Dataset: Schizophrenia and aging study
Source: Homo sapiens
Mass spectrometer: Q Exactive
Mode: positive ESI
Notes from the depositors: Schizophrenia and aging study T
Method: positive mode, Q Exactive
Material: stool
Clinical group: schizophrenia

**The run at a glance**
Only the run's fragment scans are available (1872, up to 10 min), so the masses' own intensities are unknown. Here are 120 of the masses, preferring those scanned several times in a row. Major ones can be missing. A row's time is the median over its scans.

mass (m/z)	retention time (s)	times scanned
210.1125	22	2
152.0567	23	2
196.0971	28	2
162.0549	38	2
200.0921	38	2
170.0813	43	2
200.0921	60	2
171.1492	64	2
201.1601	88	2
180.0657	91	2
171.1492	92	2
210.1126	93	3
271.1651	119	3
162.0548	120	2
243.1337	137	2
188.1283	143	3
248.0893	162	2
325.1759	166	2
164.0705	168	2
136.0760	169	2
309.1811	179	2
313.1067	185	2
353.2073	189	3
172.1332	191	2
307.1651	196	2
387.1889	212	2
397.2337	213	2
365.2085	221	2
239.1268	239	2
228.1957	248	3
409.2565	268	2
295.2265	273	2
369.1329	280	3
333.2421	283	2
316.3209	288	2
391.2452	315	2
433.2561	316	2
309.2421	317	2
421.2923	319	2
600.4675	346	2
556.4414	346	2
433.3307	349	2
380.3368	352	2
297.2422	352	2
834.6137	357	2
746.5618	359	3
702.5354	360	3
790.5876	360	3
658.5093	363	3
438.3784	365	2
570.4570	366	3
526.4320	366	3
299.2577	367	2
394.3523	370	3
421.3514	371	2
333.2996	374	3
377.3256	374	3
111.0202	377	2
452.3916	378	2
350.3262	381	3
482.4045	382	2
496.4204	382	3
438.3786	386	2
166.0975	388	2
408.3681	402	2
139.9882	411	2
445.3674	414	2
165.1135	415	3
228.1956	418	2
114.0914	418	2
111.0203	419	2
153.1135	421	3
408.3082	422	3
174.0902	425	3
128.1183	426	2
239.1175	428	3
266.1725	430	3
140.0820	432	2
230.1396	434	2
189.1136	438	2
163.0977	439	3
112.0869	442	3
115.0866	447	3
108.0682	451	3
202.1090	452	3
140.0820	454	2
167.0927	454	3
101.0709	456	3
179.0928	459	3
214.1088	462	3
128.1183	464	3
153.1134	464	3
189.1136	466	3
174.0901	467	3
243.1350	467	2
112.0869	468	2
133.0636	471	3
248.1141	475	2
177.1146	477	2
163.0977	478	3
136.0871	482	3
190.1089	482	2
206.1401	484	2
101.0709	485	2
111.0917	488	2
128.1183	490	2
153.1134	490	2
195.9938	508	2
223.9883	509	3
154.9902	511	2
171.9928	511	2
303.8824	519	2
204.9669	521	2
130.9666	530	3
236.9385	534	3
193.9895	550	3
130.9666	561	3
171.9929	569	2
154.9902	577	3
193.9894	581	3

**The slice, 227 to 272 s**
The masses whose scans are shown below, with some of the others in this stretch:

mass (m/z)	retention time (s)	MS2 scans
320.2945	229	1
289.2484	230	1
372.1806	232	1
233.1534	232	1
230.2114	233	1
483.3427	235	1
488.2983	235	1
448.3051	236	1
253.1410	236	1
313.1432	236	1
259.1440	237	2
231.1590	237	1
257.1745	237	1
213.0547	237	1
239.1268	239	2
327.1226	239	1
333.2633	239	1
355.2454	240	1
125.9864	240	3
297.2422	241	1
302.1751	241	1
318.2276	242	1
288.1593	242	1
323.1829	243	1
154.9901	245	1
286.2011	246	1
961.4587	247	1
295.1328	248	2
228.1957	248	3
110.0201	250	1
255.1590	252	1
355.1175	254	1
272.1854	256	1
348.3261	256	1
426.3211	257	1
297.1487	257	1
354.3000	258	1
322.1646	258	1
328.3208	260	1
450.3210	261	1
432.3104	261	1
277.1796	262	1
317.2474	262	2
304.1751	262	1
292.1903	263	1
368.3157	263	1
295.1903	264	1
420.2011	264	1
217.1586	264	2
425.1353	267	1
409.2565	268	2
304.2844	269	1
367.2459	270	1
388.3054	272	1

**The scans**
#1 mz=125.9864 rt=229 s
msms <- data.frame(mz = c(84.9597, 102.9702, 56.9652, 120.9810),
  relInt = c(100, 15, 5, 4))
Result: Likely calcium adduct ion: CaC3H4NO2+.

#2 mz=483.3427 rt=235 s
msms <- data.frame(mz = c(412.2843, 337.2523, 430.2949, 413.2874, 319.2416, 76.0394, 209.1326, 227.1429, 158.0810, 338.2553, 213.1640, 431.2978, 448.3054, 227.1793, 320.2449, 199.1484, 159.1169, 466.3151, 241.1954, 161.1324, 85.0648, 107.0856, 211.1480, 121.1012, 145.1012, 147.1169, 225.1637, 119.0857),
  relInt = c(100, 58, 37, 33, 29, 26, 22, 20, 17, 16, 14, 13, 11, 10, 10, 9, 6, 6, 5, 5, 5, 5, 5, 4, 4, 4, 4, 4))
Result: C26H43NO6, seen as [M+NH4]+. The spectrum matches glycocholic acid, CC(CCC(O)=NCC(=O)O)C1CCC2C3C(O)CC4CC(O)CCC4(C)C3CC(O)C12C (MSI level 2).
Peak assignments:
- 430.2949 C26H40NO4+ (loss of 2 H2O + NH3)
- 412.2843 C26H38NO3+
- 337.2523 C24H33O+
- 319.2416 C24H31+
- 241.1954 C18H25+
- 227.1793 C17H23+
- 227.1429 C16H19O+
- 225.1637 C17H21+
- 213.1640 C16H21+
- 211.1480 C16H19+
- 209.1326 C16H17+
- 199.1484 C15H19+
- 161.1324 C12H17+
- 159.1169 C12H15+
- 158.0810 C7H12NO3+ from *C(C)CCC(O)=NCC(=O)O
- 147.1169 C11H15+
- 145.1012 C11H13+
- 121.1012 C9H13+
- 107.0856 C8H11+
- 85.0648 C5H9O+
- 76.0394 C2H6NO2+

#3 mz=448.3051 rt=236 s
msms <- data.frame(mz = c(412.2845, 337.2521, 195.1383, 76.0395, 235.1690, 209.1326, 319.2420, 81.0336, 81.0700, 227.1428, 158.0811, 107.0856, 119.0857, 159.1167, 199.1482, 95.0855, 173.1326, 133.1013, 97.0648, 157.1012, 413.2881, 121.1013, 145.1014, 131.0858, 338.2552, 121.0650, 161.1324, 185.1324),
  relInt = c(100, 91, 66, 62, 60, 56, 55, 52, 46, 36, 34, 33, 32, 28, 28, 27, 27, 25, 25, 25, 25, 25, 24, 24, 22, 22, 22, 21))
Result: Appears at about the same time as scan 2, and together they fit one molecule, C26H43NO6, as [M+NH4]+ there and [M+H-H2O]+ here. That would make the ion C26H42NO5+.
Peak assignments:
- 412.2845 C26H38NO3+ (loss of 2 H2O)
- 337.2521 C24H33O+
- 319.2420 C24H31+
- 235.1690 C15H23O2+
- 227.1428 C16H19O+
- 209.1326 C16H17+
- 199.1482 C15H19+
- 195.1383 C12H19O2+
- 185.1324 C14H17+
- 173.1326 C13H17+
- 161.1324 C12H17+
- 159.1167 C12H15+
- 158.0811 C7H12NO3+
- 157.1012 C12H13+
- 145.1014 C11H13+
- 133.1013 C10H13+
- 131.0858 C10H11+
- 121.1013 C9H13+
- 121.0650 C8H9O+
- 119.0857 C9H11+
- 107.0856 C8H11+
- 97.0648 C6H9O+
- 95.0855 C7H11+
- 81.0700 C6H9+
- 81.0336 C5H5O+
- 76.0395 C2H6NO2+

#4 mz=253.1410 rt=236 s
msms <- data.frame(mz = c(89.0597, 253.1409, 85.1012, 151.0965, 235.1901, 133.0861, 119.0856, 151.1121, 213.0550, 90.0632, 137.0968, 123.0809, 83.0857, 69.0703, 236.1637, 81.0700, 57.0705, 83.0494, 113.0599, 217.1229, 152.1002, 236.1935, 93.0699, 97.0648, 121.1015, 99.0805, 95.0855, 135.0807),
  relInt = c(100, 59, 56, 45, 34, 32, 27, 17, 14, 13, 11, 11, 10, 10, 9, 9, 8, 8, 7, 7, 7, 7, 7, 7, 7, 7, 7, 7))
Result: Ion C12H22NaO4+, likely [M+Na]+ of C12H22O4; structure open. This ion alone may not settle the call.
Peak assignments:
- 253.1409 C12H22NaO4+ precursor
- 151.1121 C10H15O+
- 151.0965 C6H15O4+
- 137.0968 C9H13O+
- 135.0807 C9H11O+
- 133.0861 C6H13O3+
- 123.0809 C8H11O+
- 121.1015 C9H13+
- 119.0856 C9H11+
- 113.0599 C6H9O2+
- 99.0805 C6H11O+
- 97.0648 C6H9O+
- 95.0855 C7H11+
- 93.0699 C7H9+
- 89.0597 C4H9O2+
- 85.1012 C6H13+
- 83.0857 C6H11+
- 83.0494 C5H7O+
- 81.0700 C6H9+
- 69.0703 C5H9+
- 57.0705 C4H9+

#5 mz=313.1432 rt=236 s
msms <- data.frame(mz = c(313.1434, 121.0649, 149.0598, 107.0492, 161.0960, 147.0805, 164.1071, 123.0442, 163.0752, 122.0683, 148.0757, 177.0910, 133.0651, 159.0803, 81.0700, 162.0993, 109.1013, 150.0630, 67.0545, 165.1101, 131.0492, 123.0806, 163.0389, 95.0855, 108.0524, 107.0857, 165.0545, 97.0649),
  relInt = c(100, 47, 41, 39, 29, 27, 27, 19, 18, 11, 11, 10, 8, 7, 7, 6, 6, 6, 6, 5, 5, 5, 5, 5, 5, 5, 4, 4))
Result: Ion formula C19H21O4+; adduct and structure open.
Peak assignments:
- 313.1434 C19H21O4+ precursor
- 177.0910 C11H13O2+
- 165.0545 C9H9O3+
- 163.0752 C10H11O2+
- 163.0389 C9H7O3+
- 161.0960 C11H13O+
- 159.0803 C11H11O+
- 149.0598 C9H9O2+
- 147.0805 C10H11O+
- 133.0651 C9H9O+
- 131.0492 C9H7O+
- 123.0806 C8H11O+
- 123.0442 C7H7O2+
- 121.0649 C8H9O+
- 109.1013 C8H13+
- 107.0857 C8H11+
- 107.0492 C7H7O+
- 97.0649 C6H9O+
- 95.0855 C7H11+
- 81.0700 C6H9+
- 67.0545 C5H7+

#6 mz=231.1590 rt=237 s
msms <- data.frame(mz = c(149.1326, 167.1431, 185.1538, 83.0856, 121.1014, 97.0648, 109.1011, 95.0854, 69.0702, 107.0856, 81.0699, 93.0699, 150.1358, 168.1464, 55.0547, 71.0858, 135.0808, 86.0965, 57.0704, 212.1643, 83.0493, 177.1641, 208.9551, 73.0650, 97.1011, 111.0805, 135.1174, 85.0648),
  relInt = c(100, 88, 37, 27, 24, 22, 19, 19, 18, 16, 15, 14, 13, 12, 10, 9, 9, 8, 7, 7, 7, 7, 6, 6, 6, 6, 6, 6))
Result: Elutes with scan 4, and together they fit one molecule, C12H22O4, as [M+Na]+ there and [M+H]+ here. So this ion is probably C12H23O4+.
Ranked candidates for C12H22O4 [M+H]+:
- Dodecanedioic acid, O=C(O)CCCCCCCCCCC(=O)O (0.40)
- not listed (0.60)
Peak assignments:
- 185.1538 C11H21O2+ (loss of CH2O2)
- 167.1431 C11H19O+ (loss of CH2O2 + H2O)
- 149.1326 C11H17+
- 135.1174 C10H15+
- 135.0808 C9H11O+
- 121.1014 C9H13+
- 111.0805 C7H11O+
- 109.1011 C8H13+
- 107.0856 C8H11+
- 97.1011 C7H13+
- 97.0648 C6H9O+
- 95.0854 C7H11+
- 93.0699 C7H9+
- 85.0648 C5H9O+
- 83.0856 C6H11+
- 83.0493 C5H7O+
- 81.0699 C6H9+
- 73.0650 C4H9O+
- 71.0858 C5H11+
- 69.0702 C5H9+
- 57.0704 C4H9+
- 55.0547 C4H7+

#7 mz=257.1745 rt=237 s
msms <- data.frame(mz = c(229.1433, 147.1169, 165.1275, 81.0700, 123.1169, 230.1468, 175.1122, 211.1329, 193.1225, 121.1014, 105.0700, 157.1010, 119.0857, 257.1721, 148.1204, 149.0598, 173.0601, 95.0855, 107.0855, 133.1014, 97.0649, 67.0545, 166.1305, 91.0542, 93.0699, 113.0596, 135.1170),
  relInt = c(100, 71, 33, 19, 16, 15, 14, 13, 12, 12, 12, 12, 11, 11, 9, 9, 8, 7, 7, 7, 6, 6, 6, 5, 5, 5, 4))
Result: Ion C14H25O4+, likely [M+H]+ of C14H24O4; structure open.
Peak assignments:
- 257.1721 C14H25O4+ precursor
- 229.1433 C12H21O4+ (loss of C2H4)
- 211.1329 C12H19O3+ (loss of C2H6O)
- 193.1225 C12H17O2+
- 175.1122 C12H15O+
- 165.1275 C11H17O+ (loss of C3H8O3)
- 157.1010 C12H13+
- 147.1169 C11H15+
- 135.1170 C10H15+
- 133.1014 C10H13+
- 123.1169 C9H15+
- 121.1014 C9H13+
- 119.0857 C9H11+
- 113.0596 C6H9O2+
- 107.0855 C8H11+
- 105.0700 C8H9+
- 97.0649 C6H9O+
- 95.0855 C7H11+
- 93.0699 C7H9+
- 91.0542 C7H7+
- 81.0700 C6H9+
- 67.0545 C5H7+

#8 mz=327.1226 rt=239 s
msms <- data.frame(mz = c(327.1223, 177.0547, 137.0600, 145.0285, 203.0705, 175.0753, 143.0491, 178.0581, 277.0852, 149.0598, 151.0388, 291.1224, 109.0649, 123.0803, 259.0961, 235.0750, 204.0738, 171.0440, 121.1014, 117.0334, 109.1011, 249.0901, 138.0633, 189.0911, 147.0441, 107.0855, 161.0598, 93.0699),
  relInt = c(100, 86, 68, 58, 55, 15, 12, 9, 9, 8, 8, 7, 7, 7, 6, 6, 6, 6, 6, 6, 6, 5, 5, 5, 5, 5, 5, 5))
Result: Ion formula C19H19O5+; adduct and structure open.
Peak assignments:
- 327.1223 C19H19O5+ precursor
- 277.0852 C18H13O3+
- 259.0961 C15H15O4+ (loss of C4H4O)
- 249.0901 C17H13O2+ (loss of C2H6O3)
- 235.0750 C16H11O2+ (loss of C3H8O3)
- 203.0705 C12H11O3+
- 189.0911 C12H13O2+
- 177.0547 C10H9O3+
- 175.0753 C11H11O2+
- 171.0440 C11H7O2+
- 161.0598 C10H9O2+
- 151.0388 C8H7O3+
- 149.0598 C9H9O2+
- 147.0441 C9H7O2+
- 145.0285 C9H5O2+
- 143.0491 C10H7O+
- 137.0600 C8H9O2+
- 123.0803 C8H11O+
- 121.1014 C9H13+
- 117.0334 C8H5O+
- 109.1011 C8H13+
- 109.0649 C7H9O+
- 107.0855 C8H11+
- 93.0699 C7H9+

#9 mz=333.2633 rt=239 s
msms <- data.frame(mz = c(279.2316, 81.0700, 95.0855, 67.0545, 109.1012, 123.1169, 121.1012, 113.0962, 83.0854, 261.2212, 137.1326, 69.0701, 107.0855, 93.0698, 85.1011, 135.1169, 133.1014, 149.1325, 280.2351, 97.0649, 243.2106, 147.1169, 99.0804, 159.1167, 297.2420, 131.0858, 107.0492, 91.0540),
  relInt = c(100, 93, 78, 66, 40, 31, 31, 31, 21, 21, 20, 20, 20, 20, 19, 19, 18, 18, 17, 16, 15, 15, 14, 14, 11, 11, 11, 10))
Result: Ion C18H37O5+, likely [M+H]+ of C18H36O5; structure open.
Ranked candidates for C18H36O5 [M+H]+:
- CCCCCC(O)C(O)CC(O)CCCCCCCCC(=O)O (in silico) (0.05)
- 9,10,13-trihydroxystearic acid, CCCCCC(O)CCC(O)C(O)CCCCCCCC(=O)O (0.04)
- 9,12,13-trihydroxyoctadecanoic acid, CCCCCC(O)C(O)CCC(O)CCCCCCCC(=O)O (in silico) (0.03)
- not listed (0.88)
Peak assignments:
- 297.2420 C18H33O3+ (loss of 2 H2O)
- 279.2316 C18H31O2+ (loss of 3 H2O)
- 261.2212 C18H29O+
- 243.2106 C18H27+
- 159.1167 C12H15+
- 149.1325 C11H17+
- 147.1169 C11H15+
- 137.1326 C10H17+
- 135.1169 C10H15+
- 133.1014 C10H13+
- 131.0858 C10H11+
- 123.1169 C9H15+
- 121.1012 C9H13+
- 113.0962 C7H13O+
- 109.1012 C8H13+
- 107.0855 C8H11+
- 107.0492 C7H7O+
- 99.0804 C6H11O+
- 97.0649 C6H9O+
- 95.0855 C7H11+
- 93.0698 C7H9+
- 91.0540 C7H7+
- 85.1011 C6H13+
- 83.0854 C6H11+
- 81.0700 C6H9+
- 69.0701 C5H9+
- 67.0545 C5H7+

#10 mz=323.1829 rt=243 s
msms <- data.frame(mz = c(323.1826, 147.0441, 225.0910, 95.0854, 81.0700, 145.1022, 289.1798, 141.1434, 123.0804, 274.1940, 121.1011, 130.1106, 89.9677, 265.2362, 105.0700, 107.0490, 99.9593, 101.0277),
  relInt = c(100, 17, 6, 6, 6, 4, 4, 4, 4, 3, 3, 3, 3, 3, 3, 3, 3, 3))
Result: Ion C16H28NaO5+, likely [M+Na]+ of C16H28O5; structure open. This ion alone may not settle the call.
Peak assignments:
- 323.1826 C16H28NaO5+ precursor
- 147.0441 C9H7O2+
- 123.0804 C8H11O+
- 121.1011 C9H13+
- 107.0490 C7H7O+
- 105.0700 C8H9+
- 95.0854 C7H11+
- 81.0700 C6H9+

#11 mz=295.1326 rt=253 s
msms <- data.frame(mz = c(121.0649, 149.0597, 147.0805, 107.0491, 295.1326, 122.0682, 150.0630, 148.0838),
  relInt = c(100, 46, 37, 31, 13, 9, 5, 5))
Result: Ion formula C19H19O3+; adduct and structure open.
Peak assignments:
- 295.1326 C19H19O3+ precursor
- 149.0597 C9H9O2+
- 147.0805 C10H11O+
- 121.0649 C8H9O+
- 107.0491 C7H7O+

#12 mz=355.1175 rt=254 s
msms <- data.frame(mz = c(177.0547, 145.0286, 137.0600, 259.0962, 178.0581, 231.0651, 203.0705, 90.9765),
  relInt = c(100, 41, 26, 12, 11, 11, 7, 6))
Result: Ion C20H19O6+, likely [M+H]+ of C20H18O6; structure open.
Ranked candidates for C20H18O6 [M+H]+:
- COc1cc(C=CC(=O)C(=C=O)Cc2ccc(O)c(OC)c2)ccc1O (0.13)
- COc1cc(C=CC(=O)CC(=O)C=Cc2ccc(O)c(O)c2)ccc1O (0.07)
- 1,6-bis(4-hydroxy-3-methoxyphenyl)hexa-1,5-diene-3,4-dione, COc1cc(C=CC(=O)C(=O)C=Cc2ccc(O)c(OC)c2)ccc1O (0.04)
- not listed (0.76)
Peak assignments:
- 259.0962 C15H15O4+ (loss of C5H4O2)
- 231.0651 C13H11O4+
- 203.0705 C12H11O3+
- 177.0547 C10H9O3+
- 145.0286 C9H5O2+
- 137.0600 C8H9O2+

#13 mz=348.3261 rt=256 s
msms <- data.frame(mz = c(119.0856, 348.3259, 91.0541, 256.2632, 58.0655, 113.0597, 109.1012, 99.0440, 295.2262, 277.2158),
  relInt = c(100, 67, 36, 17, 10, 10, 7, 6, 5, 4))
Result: Ion formula C23H42NO+; adduct and structure open. Class: Benzene and substituted derivatives.
Peak assignments:
- 348.3259 C23H42NO+ precursor
- 256.2632 C16H34NO+ (loss of C7H8)
- 119.0856 C9H11+
- 109.1012 C8H13+
- 91.0541 C7H7+
- 58.0655 C3H8N+

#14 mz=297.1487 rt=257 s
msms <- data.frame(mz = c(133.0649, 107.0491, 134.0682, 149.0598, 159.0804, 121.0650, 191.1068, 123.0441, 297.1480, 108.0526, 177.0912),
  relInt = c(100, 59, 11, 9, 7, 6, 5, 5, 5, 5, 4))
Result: Ion formula C19H21O3+; adduct and structure open.
Ranked candidates for C19H20O3 [M+H]+:
- 1,7-bis(4-hydroxyphenyl)-6-hepten-3-one, O=C(CCC=Cc1ccc(O)cc1)CCc1ccc(O)cc1 (0.13)
- not listed (0.87)
Peak assignments:
- 297.1480 C19H21O3+ precursor
- 191.1068 C12H15O2+
- 177.0912 C11H13O2+
- 159.0804 C11H11O+
- 149.0598 C9H9O2+
- 133.0649 C9H9O+
- 123.0441 C7H7O2+
- 121.0650 C8H9O+
- 107.0491 C7H7O+

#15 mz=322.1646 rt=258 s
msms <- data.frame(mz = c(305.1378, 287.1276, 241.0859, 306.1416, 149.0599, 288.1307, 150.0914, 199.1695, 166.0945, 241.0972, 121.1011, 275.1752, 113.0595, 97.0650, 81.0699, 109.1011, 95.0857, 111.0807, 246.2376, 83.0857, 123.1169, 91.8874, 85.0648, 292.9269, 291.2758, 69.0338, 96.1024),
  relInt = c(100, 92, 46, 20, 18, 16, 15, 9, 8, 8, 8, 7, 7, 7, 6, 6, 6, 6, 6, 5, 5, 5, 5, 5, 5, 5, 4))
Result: Ion C17H24NO5+, likely [M+NH4]+ of C17H20O5; structure open.
Peak assignments:
- 305.1378 C17H21O5+ (loss of NH3)
- 287.1276 C17H19O4+ (loss of H2O + NH3)
- 241.0859 C15H13O3+
- 150.0914 C9H12NO+
- 149.0599 C9H9O2+
- 123.1169 C9H15+
- 121.1011 C9H13+
- 113.0595 C6H9O2+
- 111.0807 C7H11O+
- 109.1011 C8H13+
- 97.0650 C6H9O+
- 95.0857 C7H11+
- 85.0648 C5H9O+
- 83.0857 C6H11+
- 81.0699 C6H9+
- 69.0338 C4H5O+

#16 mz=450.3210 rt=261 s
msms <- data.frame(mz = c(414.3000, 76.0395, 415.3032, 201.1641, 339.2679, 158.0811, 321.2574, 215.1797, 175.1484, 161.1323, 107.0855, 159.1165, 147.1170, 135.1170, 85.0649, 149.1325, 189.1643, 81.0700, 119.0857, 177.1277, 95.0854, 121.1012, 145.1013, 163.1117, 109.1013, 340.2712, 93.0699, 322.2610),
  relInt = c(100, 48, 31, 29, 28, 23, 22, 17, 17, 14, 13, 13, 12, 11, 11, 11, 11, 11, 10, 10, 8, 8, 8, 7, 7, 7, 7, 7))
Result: Glycoursodeoxycholic acid, C26H43NO5, [M+H]+, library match (level 2). SMILES CC(CCC(=O)NCC(=O)O)C1CCC2C3C(O)CC4CC(O)CCC4(C)C3CCC12C No standard was run, so an isomer is possible.
Peak assignments:
- 414.3000 C26H40NO3+ (loss of 2 H2O)
- 339.2679 C24H35O+
- 321.2574 C24H33+
- 215.1797 C16H23+
- 201.1641 C15H21+
- 189.1643 C14H21+
- 177.1277 C12H17O+
- 175.1484 C13H19+
- 163.1117 C11H15O+
- 161.1323 C12H17+
- 159.1165 C12H15+
- 158.0811 C7H12NO3+ from *C(C)CCC(=O)NCC(=O)O
- 149.1325 C11H17+
- 147.1170 C11H15+
- 145.1013 C11H13+
- 135.1170 C10H15+
- 121.1012 C9H13+
- 119.0857 C9H11+
- 109.1013 C8H13+
- 107.0855 C8H11+
- 95.0854 C7H11+
- 93.0699 C7H9+
- 85.0649 C5H9O+
- 81.0700 C6H9+
- 76.0395 C2H6NO2+

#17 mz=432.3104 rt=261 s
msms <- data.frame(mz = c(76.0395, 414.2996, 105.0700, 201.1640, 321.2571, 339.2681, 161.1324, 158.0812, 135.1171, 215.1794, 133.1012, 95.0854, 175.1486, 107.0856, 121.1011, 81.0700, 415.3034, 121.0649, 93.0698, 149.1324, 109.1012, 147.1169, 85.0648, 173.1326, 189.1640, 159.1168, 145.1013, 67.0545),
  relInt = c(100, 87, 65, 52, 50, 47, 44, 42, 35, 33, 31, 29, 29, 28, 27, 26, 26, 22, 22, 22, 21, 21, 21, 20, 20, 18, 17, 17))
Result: Elutes with scan 16, and together they fit one molecule, C26H43NO5, as [M+H]+ there and [M+H-H2O]+ here. So this ion is probably C26H42NO4+.
Peak assignments:
- 414.2996 C26H40NO3+ (loss of H2O)
- 339.2681 C24H35O+ (loss of C2H7NO3)
- 321.2571 C24H33+
- 215.1794 C16H23+
- 201.1640 C15H21+
- 189.1640 C14H21+
- 175.1486 C13H19+
- 173.1326 C13H17+
- 161.1324 C12H17+
- 159.1168 C12H15+
- 158.0812 C7H12NO3+
- 149.1324 C11H17+
- 147.1169 C11H15+
- 145.1013 C11H13+
- 135.1171 C10H15+
- 133.1012 C10H13+
- 121.1011 C9H13+
- 121.0649 C8H9O+
- 109.1012 C8H13+
- 107.0856 C8H11+
- 105.0700 C8H9+
- 95.0854 C7H11+
- 93.0698 C7H9+
- 85.0648 C5H9O+
- 81.0700 C6H9+
- 76.0395 C2H6NO2+
- 67.0545 C5H7+

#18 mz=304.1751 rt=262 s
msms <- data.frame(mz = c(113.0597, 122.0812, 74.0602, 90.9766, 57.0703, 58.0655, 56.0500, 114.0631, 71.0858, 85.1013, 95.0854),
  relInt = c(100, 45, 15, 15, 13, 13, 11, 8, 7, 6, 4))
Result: Ion formula C14H26NO6+; adduct and structure open.
Peak assignments:
- 113.0597 C6H9O2+
- 95.0854 C7H11+
- 85.1013 C6H13+
- 71.0858 C5H11+
- 57.0703 C4H9+

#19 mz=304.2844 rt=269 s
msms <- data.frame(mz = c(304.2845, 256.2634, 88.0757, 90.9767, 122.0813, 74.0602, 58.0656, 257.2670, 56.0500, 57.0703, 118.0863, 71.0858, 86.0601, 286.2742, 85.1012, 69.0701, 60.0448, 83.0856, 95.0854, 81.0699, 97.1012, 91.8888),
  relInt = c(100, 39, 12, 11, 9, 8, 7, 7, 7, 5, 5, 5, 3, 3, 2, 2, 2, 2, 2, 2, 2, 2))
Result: Ion formula C17H38NO3+; adduct and structure open.
Peak assignments:
- 304.2845 C17H38NO3+ precursor
- 286.2742 C17H36NO2+ (loss of H2O)
- 256.2634 C16H34NO+ (loss of CH4O2)
- 122.0813 C4H12NO3+
- 118.0863 C5H12NO2+
- 97.1012 C7H13+
- 95.0854 C7H11+
- 88.0757 C4H10NO+
- 86.0601 C4H8NO+
- 85.1012 C6H13+
- 83.0856 C6H11+
- 81.0699 C6H9+
- 74.0602 C3H8NO+
- 71.0858 C5H11+
- 69.0701 C5H9+
- 60.0448 C2H6NO+
- 58.0656 C3H8N+
- 57.0703 C4H9+
- 56.0500 C3H6N+

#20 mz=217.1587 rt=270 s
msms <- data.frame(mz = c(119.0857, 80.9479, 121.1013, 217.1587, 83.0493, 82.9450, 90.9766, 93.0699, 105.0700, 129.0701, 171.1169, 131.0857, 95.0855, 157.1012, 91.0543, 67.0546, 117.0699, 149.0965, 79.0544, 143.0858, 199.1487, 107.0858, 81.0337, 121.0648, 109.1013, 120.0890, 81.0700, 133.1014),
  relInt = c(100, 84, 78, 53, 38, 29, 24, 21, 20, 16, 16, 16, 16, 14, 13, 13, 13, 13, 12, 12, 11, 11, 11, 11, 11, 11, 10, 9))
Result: Ion formula C15H21O+; adduct and structure open.
Peak assignments:
- 217.1587 C15H21O+ precursor
- 199.1487 C15H19+ (loss of H2O)
- 171.1169 C13H15+ (loss of C2H6O)
- 157.1012 C12H13+ (loss of C3H8O)
- 149.0965 C10H13O+ (loss of C5H8)
- 143.0858 C11H11+ (loss of C4H10O)
- 133.1014 C10H13+ (loss of C5H8O)
- 131.0857 C10H11+ (loss of C5H10O)
- 129.0701 C10H9+ (loss of C5H12O)
- 121.1013 C9H13+ (loss of C6H8O)
- 121.0648 C8H9O+ (loss of C7H12)
- 119.0857 C9H11+ (loss of C6H10O)
- 117.0699 C9H9+
- 109.1013 C8H13+
- 107.0858 C8H11+
- 105.0700 C8H9+
- 95.0855 C7H11+
- 93.0699 C7H9+
- 91.0543 C7H7+
- 83.0493 C5H7O+
- 81.0700 C6H9+
- 81.0337 C5H5O+
- 79.0544 C6H7+
- 67.0546 C5H7+

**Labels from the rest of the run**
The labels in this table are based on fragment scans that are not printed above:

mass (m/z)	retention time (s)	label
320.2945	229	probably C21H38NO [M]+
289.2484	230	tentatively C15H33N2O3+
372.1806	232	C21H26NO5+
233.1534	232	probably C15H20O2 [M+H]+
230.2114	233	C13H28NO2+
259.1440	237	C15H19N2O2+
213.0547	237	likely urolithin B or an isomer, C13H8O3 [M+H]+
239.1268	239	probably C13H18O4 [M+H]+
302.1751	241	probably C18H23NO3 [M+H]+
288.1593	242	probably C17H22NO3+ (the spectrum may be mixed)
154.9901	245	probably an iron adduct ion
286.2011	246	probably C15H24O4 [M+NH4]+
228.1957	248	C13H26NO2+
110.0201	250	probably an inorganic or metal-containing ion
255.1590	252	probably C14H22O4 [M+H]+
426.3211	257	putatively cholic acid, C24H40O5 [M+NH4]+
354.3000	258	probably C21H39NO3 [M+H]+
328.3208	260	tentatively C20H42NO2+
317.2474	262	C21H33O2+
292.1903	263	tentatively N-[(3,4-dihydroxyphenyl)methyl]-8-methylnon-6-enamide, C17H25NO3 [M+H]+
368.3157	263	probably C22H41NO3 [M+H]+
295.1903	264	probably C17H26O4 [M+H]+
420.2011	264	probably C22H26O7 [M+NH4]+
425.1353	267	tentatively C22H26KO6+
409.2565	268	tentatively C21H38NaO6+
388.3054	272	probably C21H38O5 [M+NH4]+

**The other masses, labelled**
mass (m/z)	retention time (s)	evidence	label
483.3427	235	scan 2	putatively glycocholic acid, C26H43NO6 [M+NH4]+
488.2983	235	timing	probably [M+Na]+ of the molecule that gives 483.3427 (putatively glycocholic acid)
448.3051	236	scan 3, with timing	probably [M+H-H2O]+ of the molecule that gives 483.3427 (putatively glycocholic acid)
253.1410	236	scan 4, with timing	probably [M+Na]+ of the molecule that gives 231.1590 (C12H22O4)
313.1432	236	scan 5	C19H21O4+
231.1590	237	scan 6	probably C12H22O4 [M+H]+
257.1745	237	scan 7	probably C14H24O4 [M+H]+
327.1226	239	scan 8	C19H19O5+
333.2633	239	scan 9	probably C18H36O5 [M+H]+
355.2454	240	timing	probably [M+Na]+ of the molecule that gives 333.2633 (C18H36O5)
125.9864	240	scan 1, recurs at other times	probably a calcium adduct ion (perhaps background, or a peak's tail)
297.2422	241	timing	probably [M+H-2H2O]+ of the molecule that gives 333.2633 (C18H36O5)
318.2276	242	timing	probably [M+NH4]+ of the molecule that gives 323.1829 (C16H28O5)
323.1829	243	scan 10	probably C16H28O5 [M+Na]+
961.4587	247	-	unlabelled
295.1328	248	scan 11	C19H19O3+
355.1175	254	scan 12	probably C20H18O6 [M+H]+
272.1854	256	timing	probably [M+NH4]+ of the molecule that gives 255.1590 (C14H22O4)
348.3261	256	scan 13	C23H42NO+
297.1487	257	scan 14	C19H21O3+
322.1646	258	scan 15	probably C17H20O5 [M+NH4]+
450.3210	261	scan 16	putatively Glycoursodeoxycholic acid, C26H43NO5 [M+H]+
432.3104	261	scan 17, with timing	probably [M+H-H2O]+ of the molecule that gives 450.3210 (putatively Glycoursodeoxycholic acid)
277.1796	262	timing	probably [M+H-H2O]+ of the molecule that gives 295.1903 (C17H26O4)
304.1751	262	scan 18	C14H26NO6+
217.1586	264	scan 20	C15H21O+
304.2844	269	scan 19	C17H38NO3+
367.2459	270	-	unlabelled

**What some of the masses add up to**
- At 235 s, 3 masses probably come from one molecule, putatively glycocholic acid (C26H43NO6): 483.3427 [M+NH4]+, 488.2983 [M+Na]+ and 448.3051 [M+H-H2O]+.
- At 237 s, 2 masses probably come from one molecule, C12H22O4: 231.1590 [M+H]+ and 253.1410 [M+Na]+.
- At 239 s, 3 masses probably come from one molecule, C18H36O5: 333.2633 [M+H]+, 355.2454 [M+Na]+ and 297.2422 [M+H-2H2O]+.
- At 243 s, 2 masses probably come from one molecule, C16H28O5: 323.1829 [M+Na]+ and 318.2276 [M+NH4]+.
- At 252 s, 2 masses probably come from one molecule, C14H22O4: 255.1590 [M+H]+ and 272.1854 [M+NH4]+.
- At 261 s, 2 masses probably come from one molecule, putatively Glycoursodeoxycholic acid (C26H43NO5): 450.3210 [M+H]+ and 432.3104 [M+H-H2O]+.
- At 264 s, 2 masses probably come from one molecule, C17H26O4: 295.1903 [M+H]+ and 277.1796 [M+H-H2O]+.